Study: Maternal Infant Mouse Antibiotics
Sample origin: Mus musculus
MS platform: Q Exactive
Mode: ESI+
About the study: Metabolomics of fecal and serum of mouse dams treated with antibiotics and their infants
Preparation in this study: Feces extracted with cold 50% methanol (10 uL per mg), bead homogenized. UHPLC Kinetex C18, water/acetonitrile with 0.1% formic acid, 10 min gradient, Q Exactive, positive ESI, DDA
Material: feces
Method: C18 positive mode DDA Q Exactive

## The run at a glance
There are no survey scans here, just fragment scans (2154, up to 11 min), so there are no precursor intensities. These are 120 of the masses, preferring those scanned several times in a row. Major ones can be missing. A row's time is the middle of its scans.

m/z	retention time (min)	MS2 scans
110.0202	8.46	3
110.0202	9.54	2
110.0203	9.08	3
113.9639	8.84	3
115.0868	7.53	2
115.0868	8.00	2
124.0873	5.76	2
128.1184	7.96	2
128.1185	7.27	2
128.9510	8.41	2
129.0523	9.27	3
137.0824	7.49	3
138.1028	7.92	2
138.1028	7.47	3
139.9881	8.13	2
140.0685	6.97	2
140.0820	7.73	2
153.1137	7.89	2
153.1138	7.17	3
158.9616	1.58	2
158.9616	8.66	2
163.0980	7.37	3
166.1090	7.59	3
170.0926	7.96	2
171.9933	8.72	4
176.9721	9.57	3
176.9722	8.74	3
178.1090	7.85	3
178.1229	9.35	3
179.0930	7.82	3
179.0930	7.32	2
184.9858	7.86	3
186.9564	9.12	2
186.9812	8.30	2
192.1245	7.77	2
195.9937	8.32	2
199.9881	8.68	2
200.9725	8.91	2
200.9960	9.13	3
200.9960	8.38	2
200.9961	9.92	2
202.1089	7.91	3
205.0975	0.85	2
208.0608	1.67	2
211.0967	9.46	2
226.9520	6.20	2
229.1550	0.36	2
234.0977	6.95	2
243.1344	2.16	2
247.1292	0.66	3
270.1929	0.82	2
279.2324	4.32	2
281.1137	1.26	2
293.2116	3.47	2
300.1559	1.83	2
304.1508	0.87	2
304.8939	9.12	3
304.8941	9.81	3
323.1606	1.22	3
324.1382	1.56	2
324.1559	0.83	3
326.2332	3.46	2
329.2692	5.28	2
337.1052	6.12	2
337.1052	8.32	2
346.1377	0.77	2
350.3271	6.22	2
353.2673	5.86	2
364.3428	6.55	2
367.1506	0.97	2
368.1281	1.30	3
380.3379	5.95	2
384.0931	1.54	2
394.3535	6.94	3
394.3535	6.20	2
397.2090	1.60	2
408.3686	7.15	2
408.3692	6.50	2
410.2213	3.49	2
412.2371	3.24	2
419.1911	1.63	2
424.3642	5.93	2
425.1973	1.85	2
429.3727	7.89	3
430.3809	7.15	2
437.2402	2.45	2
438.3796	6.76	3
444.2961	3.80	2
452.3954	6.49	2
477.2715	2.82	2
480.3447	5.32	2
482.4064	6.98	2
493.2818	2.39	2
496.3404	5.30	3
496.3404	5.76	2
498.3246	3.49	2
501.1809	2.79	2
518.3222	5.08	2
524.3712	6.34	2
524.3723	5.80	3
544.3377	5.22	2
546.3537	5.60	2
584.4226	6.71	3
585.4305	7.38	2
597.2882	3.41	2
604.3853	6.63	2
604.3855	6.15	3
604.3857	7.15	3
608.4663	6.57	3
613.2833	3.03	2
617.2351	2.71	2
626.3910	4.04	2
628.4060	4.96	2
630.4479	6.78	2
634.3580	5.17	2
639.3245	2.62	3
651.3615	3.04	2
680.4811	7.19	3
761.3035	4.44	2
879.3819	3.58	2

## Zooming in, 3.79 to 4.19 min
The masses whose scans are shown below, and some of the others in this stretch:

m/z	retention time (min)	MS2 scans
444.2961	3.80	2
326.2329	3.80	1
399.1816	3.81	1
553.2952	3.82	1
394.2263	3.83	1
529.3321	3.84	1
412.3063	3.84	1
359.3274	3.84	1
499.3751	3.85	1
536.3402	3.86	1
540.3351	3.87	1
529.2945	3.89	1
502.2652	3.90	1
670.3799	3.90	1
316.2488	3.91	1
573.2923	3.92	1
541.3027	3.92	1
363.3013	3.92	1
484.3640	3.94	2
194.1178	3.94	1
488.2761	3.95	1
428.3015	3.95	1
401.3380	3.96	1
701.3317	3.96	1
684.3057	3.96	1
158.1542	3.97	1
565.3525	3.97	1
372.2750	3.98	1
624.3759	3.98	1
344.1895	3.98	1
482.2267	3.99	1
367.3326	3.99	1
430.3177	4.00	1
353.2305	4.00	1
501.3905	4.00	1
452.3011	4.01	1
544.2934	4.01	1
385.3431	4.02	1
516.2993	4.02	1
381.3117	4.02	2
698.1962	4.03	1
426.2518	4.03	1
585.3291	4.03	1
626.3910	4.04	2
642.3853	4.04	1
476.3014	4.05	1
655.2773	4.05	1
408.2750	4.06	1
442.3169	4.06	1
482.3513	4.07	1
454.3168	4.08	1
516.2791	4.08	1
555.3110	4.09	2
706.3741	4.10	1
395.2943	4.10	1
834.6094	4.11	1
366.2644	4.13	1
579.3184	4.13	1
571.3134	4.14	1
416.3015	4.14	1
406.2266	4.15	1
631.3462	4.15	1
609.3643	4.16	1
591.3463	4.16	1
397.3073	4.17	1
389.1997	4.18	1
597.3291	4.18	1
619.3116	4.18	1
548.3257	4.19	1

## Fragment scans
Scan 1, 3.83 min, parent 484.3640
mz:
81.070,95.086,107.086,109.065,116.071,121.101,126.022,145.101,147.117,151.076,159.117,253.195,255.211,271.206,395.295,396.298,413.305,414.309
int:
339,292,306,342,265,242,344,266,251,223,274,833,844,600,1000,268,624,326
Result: Ion formula C27H50NO6+; adduct and structure open. (p = 0.98). Likely class: Steroids and steroid derivatives.
Peaks:
  81.070 C6H9+
  95.086 C7H11+
  107.086 C8H11+
  109.065 C7H9O+
  121.101 C9H13+
  145.101 C11H13+
  147.117 C11H15+
  151.076 C9H11O2+
  159.117 C12H15+
  253.195 C19H25+
  255.211 C19H27+
  395.295 C27H39O2+
  413.305 C27H41O3+

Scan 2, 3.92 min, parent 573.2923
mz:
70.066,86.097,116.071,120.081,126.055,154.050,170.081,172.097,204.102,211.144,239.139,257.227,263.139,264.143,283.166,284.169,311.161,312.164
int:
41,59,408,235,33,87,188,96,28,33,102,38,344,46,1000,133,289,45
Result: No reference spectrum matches. Tentative formulas, best first: C29H41N4O8+, score 0.14. Fragments with one fitting formula: 172.097 C8H14NO3+, 170.081 C8H12NO3+, 154.050 C7H8NO3+, 120.081 C8H10N+, 116.071 C5H10NO2+, 86.097 C5H12N+. Often a marker: 120.081 (phenylalanine immonium); isomers are possible.

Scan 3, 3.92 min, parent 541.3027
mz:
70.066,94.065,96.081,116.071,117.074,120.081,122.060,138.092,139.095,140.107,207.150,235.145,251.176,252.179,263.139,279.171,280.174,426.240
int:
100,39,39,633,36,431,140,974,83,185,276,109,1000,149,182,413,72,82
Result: C29H41N4O6+; most likely C29H40N4O6 as [M+H]+. No structure assigned. (p = 0.73).
Peaks:
  70.066 C4H8N+
  116.071 C5H10NO2+
  120.081 C8H10N+
  122.060 C7H8NO+
  138.092 C8H12NO+
  140.107 C8H14NO+
  207.150 C12H19N2O+
  235.145 C13H19N2O2+
  251.176 C14H23N2O2+
  263.139 C14H19N2O3+
  279.171 C15H23N2O3+
  426.240 C24H32N3O4+ (loss of C5H9NO2)

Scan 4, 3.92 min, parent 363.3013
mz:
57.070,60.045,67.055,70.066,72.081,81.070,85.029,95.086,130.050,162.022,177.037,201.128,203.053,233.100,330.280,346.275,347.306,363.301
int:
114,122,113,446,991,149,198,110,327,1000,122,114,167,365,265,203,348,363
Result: Ion formula C22H39N2O2+; adduct and structure open. A better scan would help confirm this.

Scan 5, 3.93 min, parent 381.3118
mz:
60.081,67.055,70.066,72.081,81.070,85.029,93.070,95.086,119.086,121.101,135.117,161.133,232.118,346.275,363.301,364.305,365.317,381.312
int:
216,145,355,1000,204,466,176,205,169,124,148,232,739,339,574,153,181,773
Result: Ion formula C22H41N2O3+; adduct and structure open. (p = 0.91).
Peaks:
  60.081 C3H10N+
  67.055 C5H7+
  70.066 C4H8N+
  72.081 C4H10N+
  81.070 C6H9+
  85.029 C4H5O2+
  93.070 C7H9+
  95.086 C7H11+
  119.086 C9H11+
  121.101 C9H13+
  135.117 C10H15+
  161.133 C12H17+
  346.275 C22H36NO2+ (loss of H2O + NH3)
  363.301 C22H39N2O2+ (loss of H2O)
  381.312 C22H41N2O3+ (precursor)

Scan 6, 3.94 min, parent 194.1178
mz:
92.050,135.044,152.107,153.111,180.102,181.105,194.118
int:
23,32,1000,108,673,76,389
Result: Tentatively fusaric acid methyl ester, CCCCc1ccc(C(=O)OC)nc1 (C11H15NO2, [M+H]+). (p = 0.54). Likely class: Pyridines and derivatives.
Peaks:
  152.107 C9H14NO+ (loss of C2H2O)
  180.102 C10H14NO2+ (loss of CH2)
  194.118 C11H16NO2+ (precursor)
Candidates for C11H15NO2 [M+H]+, with the chance of each:
  fusaric acid methyl ester, CCCCc1ccc(C(=O)OC)nc1: 0.54
  other: 0.46

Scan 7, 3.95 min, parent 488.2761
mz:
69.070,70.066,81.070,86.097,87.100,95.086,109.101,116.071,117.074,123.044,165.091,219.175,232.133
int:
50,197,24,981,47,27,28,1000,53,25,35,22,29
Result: Best ion formula, uncertain: C26H38N3O6+. (p = 0.88). Likely class: Carboxylic acids and derivatives.
Peaks:
  69.070 C5H9+
  70.066 C4H8N+
  86.097 C5H12N+
  116.071 C5H10NO2+

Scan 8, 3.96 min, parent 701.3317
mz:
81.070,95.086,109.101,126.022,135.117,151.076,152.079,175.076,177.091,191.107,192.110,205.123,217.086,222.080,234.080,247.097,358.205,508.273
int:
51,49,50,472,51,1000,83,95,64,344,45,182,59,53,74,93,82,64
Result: C33H53N2O12S+; most likely C33H49NO12S as [M+NH4]+. No structure assigned. (p = 0.80).
Peaks:
  81.070 C6H9+
  95.086 C7H11+
  109.101 C8H13+
  126.022 C2H8NO3S+
  135.117 C10H15+
  151.076 C9H11O2+
  175.076 C11H11O2+
  177.091 C11H13O2+
  191.107 C12H15O2+
  205.123 C13H17O2+
  217.086 C13H13O3+
  222.080 C8H16NO4S+
  234.080 C9H16NO4S+
  247.097 C14H15O4+
  358.205 C18H32NO4S+
  508.273 C27H42NO6S+ (loss of C6H11NO6)
Candidates for C33H49NO12S [M+NH4]+, with the chance of each:
  CC(=CCCC1(C)CCc2cc(OC3OC(C(=O)O)C(O)C(O)C3O)c(C)c(C)c2O1)CCC=C(C)CCC(=O)NCCS(=O)(=O)O (in silico): 0.12
  other: 0.88

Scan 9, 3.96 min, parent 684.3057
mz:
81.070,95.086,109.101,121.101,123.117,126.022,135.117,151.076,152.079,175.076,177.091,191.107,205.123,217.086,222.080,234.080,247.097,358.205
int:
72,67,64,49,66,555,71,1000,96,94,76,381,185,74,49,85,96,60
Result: Elutes with scan 8, and together they fit one molecule, C33H49NO12S, as [M+NH4]+ there and [M+H]+ here. That would make the ion C33H50NO12S+.
Peaks:
  81.070 C6H9+
  95.086 C7H11+
  109.101 C8H13+
  121.101 C9H13+
  123.117 C9H15+
  126.022 C2H8NO3S+
  135.117 C10H15+
  151.076 C9H11O2+
  175.076 C11H11O2+
  177.091 C11H13O2+
  191.107 C12H15O2+
  205.123 C13H17O2+
  217.086 C13H13O3+
  222.080 C8H16NO4S+
  234.080 C9H16NO4S+
  247.097 C14H15O4+
  358.205 C18H32NO4S+

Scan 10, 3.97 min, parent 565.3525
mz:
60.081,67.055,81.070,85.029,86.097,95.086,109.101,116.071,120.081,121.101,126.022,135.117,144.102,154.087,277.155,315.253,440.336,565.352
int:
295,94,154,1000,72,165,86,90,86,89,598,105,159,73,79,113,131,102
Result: C27H53N2O8S+; most likely C27H52N2O8S as [M+H]+. No structure assigned. (p = 0.90). Likely class: Fatty Acyls.
Peaks:
  60.081 C3H10N+
  67.055 C5H7+
  81.070 C6H9+
  85.029 C4H5O2+
  86.097 C5H12N+
  95.086 C7H11+
  109.101 C8H13+
  116.071 C5H10NO2+
  120.081 C8H10N+
  121.101 C9H13+
  126.022 C2H8NO3S+
  135.117 C10H15+
  144.102 C7H14NO2+
  154.087 C8H12NO2+
  277.155 C15H21N2O3+
  315.253 C18H35O4+
  565.352 C27H53N2O8S+ (precursor)
Candidates for C27H52N2O8S [M+H]+, with the chance of each:
  C[N+](C)(C)CC(CC(=O)[O-])OC(=O)CCCCCCCCCCCCCCCCC(=O)NCCS(=O)(=O)O (in silico): 0.22
  other: 0.78

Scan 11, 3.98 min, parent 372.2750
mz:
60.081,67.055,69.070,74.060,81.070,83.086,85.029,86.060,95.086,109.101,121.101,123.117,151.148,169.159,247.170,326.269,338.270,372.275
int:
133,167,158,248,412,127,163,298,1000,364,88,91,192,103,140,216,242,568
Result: C20H38NO5+; most likely C20H37NO5 as [M+H]+. No structure assigned. (p = 0.77).
Peaks:
  60.081 C3H10N+
  67.055 C5H7+
  69.070 C5H9+
  74.060 C3H8NO+
  81.070 C6H9+
  83.086 C6H11+
  85.029 C4H5O2+
  86.060 C4H8NO+
  95.086 C7H11+
  109.101 C8H13+
  121.101 C9H13+
  123.117 C9H15+
  151.148 C11H19+
  169.159 C11H21O+
  326.269 C19H36NO3+ (loss of CH2O2)
  372.275 C20H38NO5+ (precursor)

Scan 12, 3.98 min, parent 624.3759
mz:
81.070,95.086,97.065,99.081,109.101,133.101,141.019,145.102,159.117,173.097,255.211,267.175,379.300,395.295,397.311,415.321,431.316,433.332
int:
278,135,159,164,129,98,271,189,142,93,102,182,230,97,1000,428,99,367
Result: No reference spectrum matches. Tentative formulas, best first: C33H54NO10+, score 0.61. If right, neutral C33H50O10, [M+NH4]+. Under C33H54NO10+: assigned product ions: 433.332 C27H45O4+, 431.316 C27H43O4+, 415.321 C27H43O3+, 397.311 C27H41O2+, 395.295 C27H39O2+, 379.300 C27H39O+, 267.175 C19H23O+, 255.211 C19H27+, 173.097 C12H13O+, 159.117 C12H15+, 145.102 C11H13+, 141.019 C6H5O4+, 133.101 C10H13+, 109.101 C8H13+, 99.081 C6H11O+, 97.065 C6H9O+, 95.086 C7H11+, 81.070 C6H9+.

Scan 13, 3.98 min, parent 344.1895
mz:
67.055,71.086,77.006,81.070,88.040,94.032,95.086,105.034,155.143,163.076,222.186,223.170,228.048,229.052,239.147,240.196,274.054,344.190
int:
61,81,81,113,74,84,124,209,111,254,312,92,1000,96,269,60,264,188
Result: C17H30NO4S+; most likely C17H29NO4S as [M+H]+. No structure assigned. A better scan would help confirm this. (p = 0.77).
Peaks:
  67.055 C5H7+
  71.086 C5H11+
  77.006 C2H5OS+
  81.070 C6H9+
  88.040 C3H6NO2+
  94.032 C2H8NOS+
  95.086 C7H11+
  105.034 C7H5O+
  155.143 C10H19O+ (loss of C7H11NO3S)
  163.076 C10H11O2+
  222.186 C14H24NO+ (loss of C3H6O3S)
  223.170 C14H23O2+ (loss of C3H7NO2S)
  239.147 C14H23OS+ (loss of C3H7NO3)
  240.196 C14H26NO2+ (loss of C3H4O2S)
  344.190 C17H30NO4S+ (precursor)

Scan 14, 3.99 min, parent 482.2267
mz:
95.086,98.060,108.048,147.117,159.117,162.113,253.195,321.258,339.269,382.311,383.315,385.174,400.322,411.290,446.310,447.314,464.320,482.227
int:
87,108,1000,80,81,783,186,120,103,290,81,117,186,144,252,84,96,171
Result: Ion formula C24H33N3NaO6+; adduct and structure open. Another ion of the same compound would help confirm this. Much of the strong signal is not assigned to this ion.

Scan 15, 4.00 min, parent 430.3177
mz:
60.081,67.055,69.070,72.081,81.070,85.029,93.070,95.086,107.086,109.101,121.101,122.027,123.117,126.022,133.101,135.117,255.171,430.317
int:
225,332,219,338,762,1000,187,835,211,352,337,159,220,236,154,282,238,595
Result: acylcarnitine; CAR 16:1;O2; C23H43NO6; [M+H]+.
Peaks:
  60.081 C3H10N+
  67.055 C5H7+
  69.070 C5H9+
  72.081 C4H10N+
  81.070 C6H9+
  85.029 C4H5O2+
  93.070 C7H9+
  95.086 C7H11+
  107.086 C8H11+
  109.101 C8H13+
  121.101 C9H13+
  123.117 C9H15+
  133.101 C10H13+
  135.117 C10H15+
  430.317 C23H44NO6+ (precursor)

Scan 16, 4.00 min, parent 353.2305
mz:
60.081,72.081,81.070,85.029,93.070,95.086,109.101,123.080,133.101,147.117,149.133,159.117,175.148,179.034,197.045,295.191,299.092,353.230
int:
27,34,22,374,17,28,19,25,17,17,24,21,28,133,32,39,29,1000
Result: C18H34NaO5+; most likely C18H34O5 as [M+Na]+. No structure assigned. (p = 0.78).
Peaks:
  81.070 C6H9+
  85.029 C4H5O2+
  93.070 C7H9+
  95.086 C7H11+
  109.101 C8H13+
  123.080 C8H11O+
  133.101 C10H13+
  147.117 C11H15+
  149.133 C11H17+
  159.117 C12H15+
  175.148 C13H19+
  353.230 C18H34NaO5+ (precursor)

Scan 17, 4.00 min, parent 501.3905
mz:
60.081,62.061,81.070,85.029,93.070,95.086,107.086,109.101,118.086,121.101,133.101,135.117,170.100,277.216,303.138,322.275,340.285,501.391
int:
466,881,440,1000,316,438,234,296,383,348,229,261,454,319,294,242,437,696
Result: C27H53N2O6+; most likely C27H52N2O6 as [M+H]+. No structure assigned. (p = 0.74).
Peaks:
  60.081 C3H10N+
  62.061 C2H8NO+
  81.070 C6H9+
  85.029 C4H5O2+
  93.070 C7H9+
  95.086 C7H11+
  107.086 C8H11+
  109.101 C8H13+
  118.086 C5H12NO2+
  121.101 C9H13+
  133.101 C10H13+
  135.117 C10H15+
  322.275 C20H36NO2+ (loss of C7H17NO4)
  340.285 C20H38NO3+ (loss of C7H15NO3)
  501.391 C27H53N2O6+ (precursor)

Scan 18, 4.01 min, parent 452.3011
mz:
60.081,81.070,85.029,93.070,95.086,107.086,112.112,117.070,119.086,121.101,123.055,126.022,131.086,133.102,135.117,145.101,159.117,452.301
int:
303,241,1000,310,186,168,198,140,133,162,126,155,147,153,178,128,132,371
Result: Appears at about the same time as scan 15, and the two masses fit one molecule, C23H43NO6, as [M+H]+ there and [M+Na]+ here. Going by this scan only: Level 3: CAR 18:4;O2 | C25H41NO6 | [M+H]+.
Peaks:
  60.081 C3H10N+
  81.070 C6H9+
  85.029 C4H5O2+
  93.070 C7H9+
  95.086 C7H11+
  107.086 C8H11+
  112.112 C7H14N+
  117.070 C9H9+
  119.086 C9H11+
  121.101 C9H13+
  131.086 C10H11+
  133.102 C10H13+
  135.117 C10H15+
  145.101 C11H13+
  159.117 C12H15+
  452.301 C25H42NO6+ (precursor)

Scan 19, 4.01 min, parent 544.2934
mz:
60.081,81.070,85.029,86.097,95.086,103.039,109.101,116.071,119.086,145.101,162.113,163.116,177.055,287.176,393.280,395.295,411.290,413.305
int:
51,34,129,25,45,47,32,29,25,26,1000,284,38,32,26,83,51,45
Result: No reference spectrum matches. No confident formula. Fragments with one fitting formula: 162.113 C7H16NO3+, 85.029 C4H5O2+, 60.081 C3H10N+.

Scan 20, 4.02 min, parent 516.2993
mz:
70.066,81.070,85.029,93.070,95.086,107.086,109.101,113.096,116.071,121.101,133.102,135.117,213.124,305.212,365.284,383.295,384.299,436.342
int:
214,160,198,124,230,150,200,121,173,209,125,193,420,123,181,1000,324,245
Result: Best ion formula, uncertain: C26H46NO7S+. A better scan would help confirm this. (p = 0.72).
Peaks:
  70.066 C4H8N+
  81.070 C6H9+
  85.029 C4H5O2+
  93.070 C7H9+
  95.086 C7H11+
  107.086 C8H11+
  109.101 C8H13+
  113.096 C7H13O+
  116.071 C5H10NO2+
  121.101 C9H13+
  133.102 C10H13+
  135.117 C10H15+
  305.212 C19H29O3+
  436.342 C26H46NO4+ (loss of SO3)

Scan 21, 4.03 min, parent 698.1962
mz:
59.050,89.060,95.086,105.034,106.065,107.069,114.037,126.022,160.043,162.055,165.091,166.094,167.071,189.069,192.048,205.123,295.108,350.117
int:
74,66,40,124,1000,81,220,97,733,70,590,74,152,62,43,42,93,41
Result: Best ion formula, uncertain: C32H36N5O9S2+. (p = 0.60).
Peaks:
  59.050 C3H7O+
  105.034 C7H5O+
  106.065 C7H8N+
  114.037 C5H8NS+
  126.022 C2H8NO3S+
  160.043 C6H10NO2S+
  162.055 C9H8NO2+
  165.091 C10H13O2+
  167.071 C9H11O3+
  192.048 C10H10NOS+
  205.123 C13H17O2+

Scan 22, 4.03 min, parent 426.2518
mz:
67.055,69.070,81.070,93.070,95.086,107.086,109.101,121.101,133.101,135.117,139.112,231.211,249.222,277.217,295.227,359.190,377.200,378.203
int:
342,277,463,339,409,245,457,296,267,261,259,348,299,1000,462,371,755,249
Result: C19H40NO7S+; most likely C19H36O7S as [M+NH4]+. No structure assigned. (p = 0.75).
Peaks:
  67.055 C5H7+
  69.070 C5H9+
  81.070 C6H9+
  93.070 C7H9+
  95.086 C7H11+
  107.086 C8H11+
  109.101 C8H13+
  121.101 C9H13+
  133.101 C10H13+
  135.117 C10H15+
  139.112 C9H15O+
  231.211 C17H27+
  249.222 C17H29O+
  277.217 C18H29O2+
  295.227 C18H31O3+
  359.190 C18H31O5S+
  377.200 C18H33O6S+

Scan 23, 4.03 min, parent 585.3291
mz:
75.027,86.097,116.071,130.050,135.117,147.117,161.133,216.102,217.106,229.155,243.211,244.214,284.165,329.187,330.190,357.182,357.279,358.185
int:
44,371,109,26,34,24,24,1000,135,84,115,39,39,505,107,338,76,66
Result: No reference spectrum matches. Tentative formulas, best first: C31H45N4O7+, score 0.33. Fragments with one fitting formula: 116.071 C5H10NO2+, 86.097 C5H12N+. Often a marker: 86.097 (leucine or isoleucine immonium); isomers are possible.

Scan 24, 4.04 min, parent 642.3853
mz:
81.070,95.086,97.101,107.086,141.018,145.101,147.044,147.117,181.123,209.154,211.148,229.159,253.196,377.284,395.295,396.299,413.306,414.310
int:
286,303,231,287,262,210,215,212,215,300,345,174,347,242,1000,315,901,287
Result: C33H56NO11+; most likely C33H52O11 as [M+NH4]+. No structure assigned. A better scan would help confirm this. (p = 0.91).
Peaks:
  81.070 C6H9+
  95.086 C7H11+
  97.101 C7H13+
  107.086 C8H11+
  141.018 C6H5O4+
  145.101 C11H13+
  147.044 C9H7O2+
  147.117 C11H15+
  181.123 C11H17O2+
  209.154 C13H21O2+
  211.148 C16H19+
  229.159 C16H21O+
  253.196 C19H25+
  413.306 C27H41O3+

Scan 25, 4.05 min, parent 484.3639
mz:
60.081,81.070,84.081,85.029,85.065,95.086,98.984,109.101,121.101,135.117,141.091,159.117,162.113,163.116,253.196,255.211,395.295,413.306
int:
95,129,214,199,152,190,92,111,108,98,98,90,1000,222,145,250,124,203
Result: Best ion formula, uncertain: C27H50NO6+. (p = 0.69).
Peaks:
  60.081 C3H10N+
  81.070 C6H9+
  84.081 C5H10N+
  85.029 C4H5O2+
  85.065 C5H9O+
  95.086 C7H11+
  109.101 C8H13+
  121.101 C9H13+
  135.117 C10H15+
  141.091 C8H13O2+
  159.117 C12H15+
  162.113 C7H16NO3+
  253.196 C19H25+
  255.211 C19H27+
  395.295 C27H39O2+
  413.306 C27H41O3+

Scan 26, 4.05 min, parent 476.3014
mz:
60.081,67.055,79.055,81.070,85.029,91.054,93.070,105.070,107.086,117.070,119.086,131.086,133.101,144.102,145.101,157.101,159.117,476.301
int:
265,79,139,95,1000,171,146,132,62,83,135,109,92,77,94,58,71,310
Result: Ion formula C27H42NO6+; adduct and structure open. (p = 1.00).
Peaks:
  60.081 C3H10N+
  67.055 C5H7+
  79.055 C6H7+
  81.070 C6H9+
  85.029 C4H5O2+
  91.054 C7H7+
  93.070 C7H9+
  105.070 C8H9+
  107.086 C8H11+
  117.070 C9H9+
  119.086 C9H11+
  131.086 C10H11+
  133.101 C10H13+
  144.102 C7H14NO2+
  145.101 C11H13+
  157.101 C12H13+
  159.117 C12H15+
  476.301 C27H42NO6+ (precursor)

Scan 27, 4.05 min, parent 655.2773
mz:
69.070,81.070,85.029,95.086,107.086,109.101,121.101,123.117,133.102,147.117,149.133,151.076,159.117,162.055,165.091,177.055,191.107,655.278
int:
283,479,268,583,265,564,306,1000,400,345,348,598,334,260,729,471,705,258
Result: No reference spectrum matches. Tentative formulas, best first: C36H39N4O8+, score 0.20; C35H43O12+, score 0.20; C23H47N2O19+, score 0.18. Fragments with one fitting formula: 165.091 C10H13O2+, 159.117 C12H15+, 151.076 C9H11O2+, 149.133 C11H17+, 147.117 C11H15+, 133.102 C10H13+, 123.117 C9H15+, 121.101 C9H13+, 109.101 C8H13+, 107.086 C8H11+, 95.086 C7H11+, 85.029 C4H5O2+, 81.070 C6H9+, 69.070 C5H9+.

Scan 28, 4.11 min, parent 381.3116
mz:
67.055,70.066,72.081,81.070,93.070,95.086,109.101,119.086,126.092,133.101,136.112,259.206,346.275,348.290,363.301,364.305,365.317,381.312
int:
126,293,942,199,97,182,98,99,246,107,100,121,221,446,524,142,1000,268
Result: Ion formula C22H41N2O3+; adduct and structure open. (p = 0.92).
Peaks:
  67.055 C5H7+
  70.066 C4H8N+
  72.081 C4H10N+
  81.070 C6H9+
  93.070 C7H9+
  95.086 C7H11+
  109.101 C8H13+
  119.086 C9H11+
  126.092 C7H12NO+
  133.101 C10H13+
  136.112 C9H14N+
  346.275 C22H36NO2+ (loss of H2O + NH3)
  363.301 C22H39N2O2+ (loss of H2O)
  381.312 C22H41N2O3+ (precursor)

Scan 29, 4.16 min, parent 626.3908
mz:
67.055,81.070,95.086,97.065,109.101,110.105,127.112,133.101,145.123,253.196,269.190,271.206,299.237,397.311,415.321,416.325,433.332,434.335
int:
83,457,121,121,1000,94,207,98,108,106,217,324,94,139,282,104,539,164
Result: C33H56NO10+; most likely C33H52O10 as [M+NH4]+. No structure assigned. (p = 0.99).
Peaks:
  67.055 C5H7+
  81.070 C6H9+
  95.086 C7H11+
  97.065 C6H9O+
  109.101 C8H13+
  127.112 C8H15O+
  133.101 C10H13+
  145.123 C8H17O2+
  253.196 C19H25+
  269.190 C19H25O+
  271.206 C19H27O+
  299.237 C21H31O+
  397.311 C27H41O2+
  415.321 C27H43O3+
  433.332 C27H45O4+ (loss of C6H11NO6)

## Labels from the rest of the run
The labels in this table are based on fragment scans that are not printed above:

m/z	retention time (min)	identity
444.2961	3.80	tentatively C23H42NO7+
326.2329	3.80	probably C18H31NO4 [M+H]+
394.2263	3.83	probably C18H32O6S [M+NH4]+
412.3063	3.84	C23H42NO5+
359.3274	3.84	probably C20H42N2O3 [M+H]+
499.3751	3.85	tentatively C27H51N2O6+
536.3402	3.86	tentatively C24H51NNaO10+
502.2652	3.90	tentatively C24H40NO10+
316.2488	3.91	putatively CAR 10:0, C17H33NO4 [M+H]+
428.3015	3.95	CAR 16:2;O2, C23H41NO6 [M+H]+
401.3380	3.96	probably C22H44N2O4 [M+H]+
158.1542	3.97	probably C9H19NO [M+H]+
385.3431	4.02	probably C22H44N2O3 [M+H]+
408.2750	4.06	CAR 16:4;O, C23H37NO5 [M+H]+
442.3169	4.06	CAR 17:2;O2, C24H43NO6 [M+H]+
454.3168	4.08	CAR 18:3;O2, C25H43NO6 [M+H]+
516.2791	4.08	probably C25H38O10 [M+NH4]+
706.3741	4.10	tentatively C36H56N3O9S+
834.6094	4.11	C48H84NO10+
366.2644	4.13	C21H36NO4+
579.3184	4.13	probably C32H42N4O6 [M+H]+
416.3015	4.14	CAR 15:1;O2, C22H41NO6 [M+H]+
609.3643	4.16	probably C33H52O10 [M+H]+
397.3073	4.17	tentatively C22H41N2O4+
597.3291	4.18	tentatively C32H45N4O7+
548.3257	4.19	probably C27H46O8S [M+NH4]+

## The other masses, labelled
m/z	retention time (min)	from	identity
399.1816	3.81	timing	probably [M+Na]+ of the molecule that gives 394.2263 (C18H32O6S)
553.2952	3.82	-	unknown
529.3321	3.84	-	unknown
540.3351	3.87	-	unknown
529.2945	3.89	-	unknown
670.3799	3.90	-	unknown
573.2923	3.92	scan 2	unknown
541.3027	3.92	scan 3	probably C29H40N4O6 [M+H]+
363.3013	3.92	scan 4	probably C22H39N2O2+
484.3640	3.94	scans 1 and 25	C27H50NO6+
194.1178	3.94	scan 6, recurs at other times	tentatively fusaric acid methyl ester, C11H15NO2 [M+H]+ (perhaps background, or a peak's tail)
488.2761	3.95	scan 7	tentatively C26H38N3O6+
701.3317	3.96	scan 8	probably C33H49NO12S [M+NH4]+
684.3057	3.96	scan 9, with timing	probably [M+H]+ of the molecule that gives 701.3317 (C33H49NO12S)
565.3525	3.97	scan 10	probably C27H52N2O8S [M+H]+
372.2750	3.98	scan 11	probably C20H37NO5 [M+H]+
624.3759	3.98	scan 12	unknown
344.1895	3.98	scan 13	probably C17H29NO4S [M+H]+
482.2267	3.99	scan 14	probably C24H33N3NaO6+ (the spectrum may be mixed)
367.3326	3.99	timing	probably [M+H-H2O]+ of the molecule that gives 385.3431 (C22H44N2O3)
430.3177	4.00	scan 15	CAR 16:1;O2, C23H43NO6 [M+H]+
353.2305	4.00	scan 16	probably C18H34O5 [M+Na]+
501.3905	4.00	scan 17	probably C27H52N2O6 [M+H]+
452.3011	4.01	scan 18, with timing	CAR 18:4;O2, C25H41NO6 [M+H]+, though it may just be [M+Na]+ of the molecule that gives 430.3177 (CAR 16:1;O2)
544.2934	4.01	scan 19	unknown
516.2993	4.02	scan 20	tentatively C26H46NO7S+
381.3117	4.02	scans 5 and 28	C22H41N2O3+
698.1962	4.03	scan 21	tentatively C32H36N5O9S2+
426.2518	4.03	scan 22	probably C19H36O7S [M+NH4]+
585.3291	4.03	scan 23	unknown
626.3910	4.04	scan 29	probably C33H52O10 [M+NH4]+
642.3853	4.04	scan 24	probably C33H52O11 [M+NH4]+
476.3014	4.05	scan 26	C27H42NO6+
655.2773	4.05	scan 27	unknown
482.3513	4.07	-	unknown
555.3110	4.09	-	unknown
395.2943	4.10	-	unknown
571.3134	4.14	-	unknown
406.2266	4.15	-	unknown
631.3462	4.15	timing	probably [M+Na]+ of the molecule that gives 609.3643 (C33H52O10)
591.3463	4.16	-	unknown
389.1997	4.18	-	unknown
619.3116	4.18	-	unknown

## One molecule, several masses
- At 3.83 min, 2 masses probably come from one molecule, C18H32O6S: 394.2263 [M+NH4]+ and 399.1816 [M+Na]+.
- At 3.96 min, 2 masses probably come from one molecule, C33H49NO12S: 701.3317 [M+NH4]+ and 684.3057 [M+H]+.
- At 4.02 min, 2 masses probably come from one molecule, C22H44N2O3: 385.3431 [M+H]+ and 367.3326 [M+H-H2O]+.
- At 4.16 min, 2 masses probably come from one molecule, C33H52O10: 609.3643 [M+H]+ and 631.3462 [M+Na]+.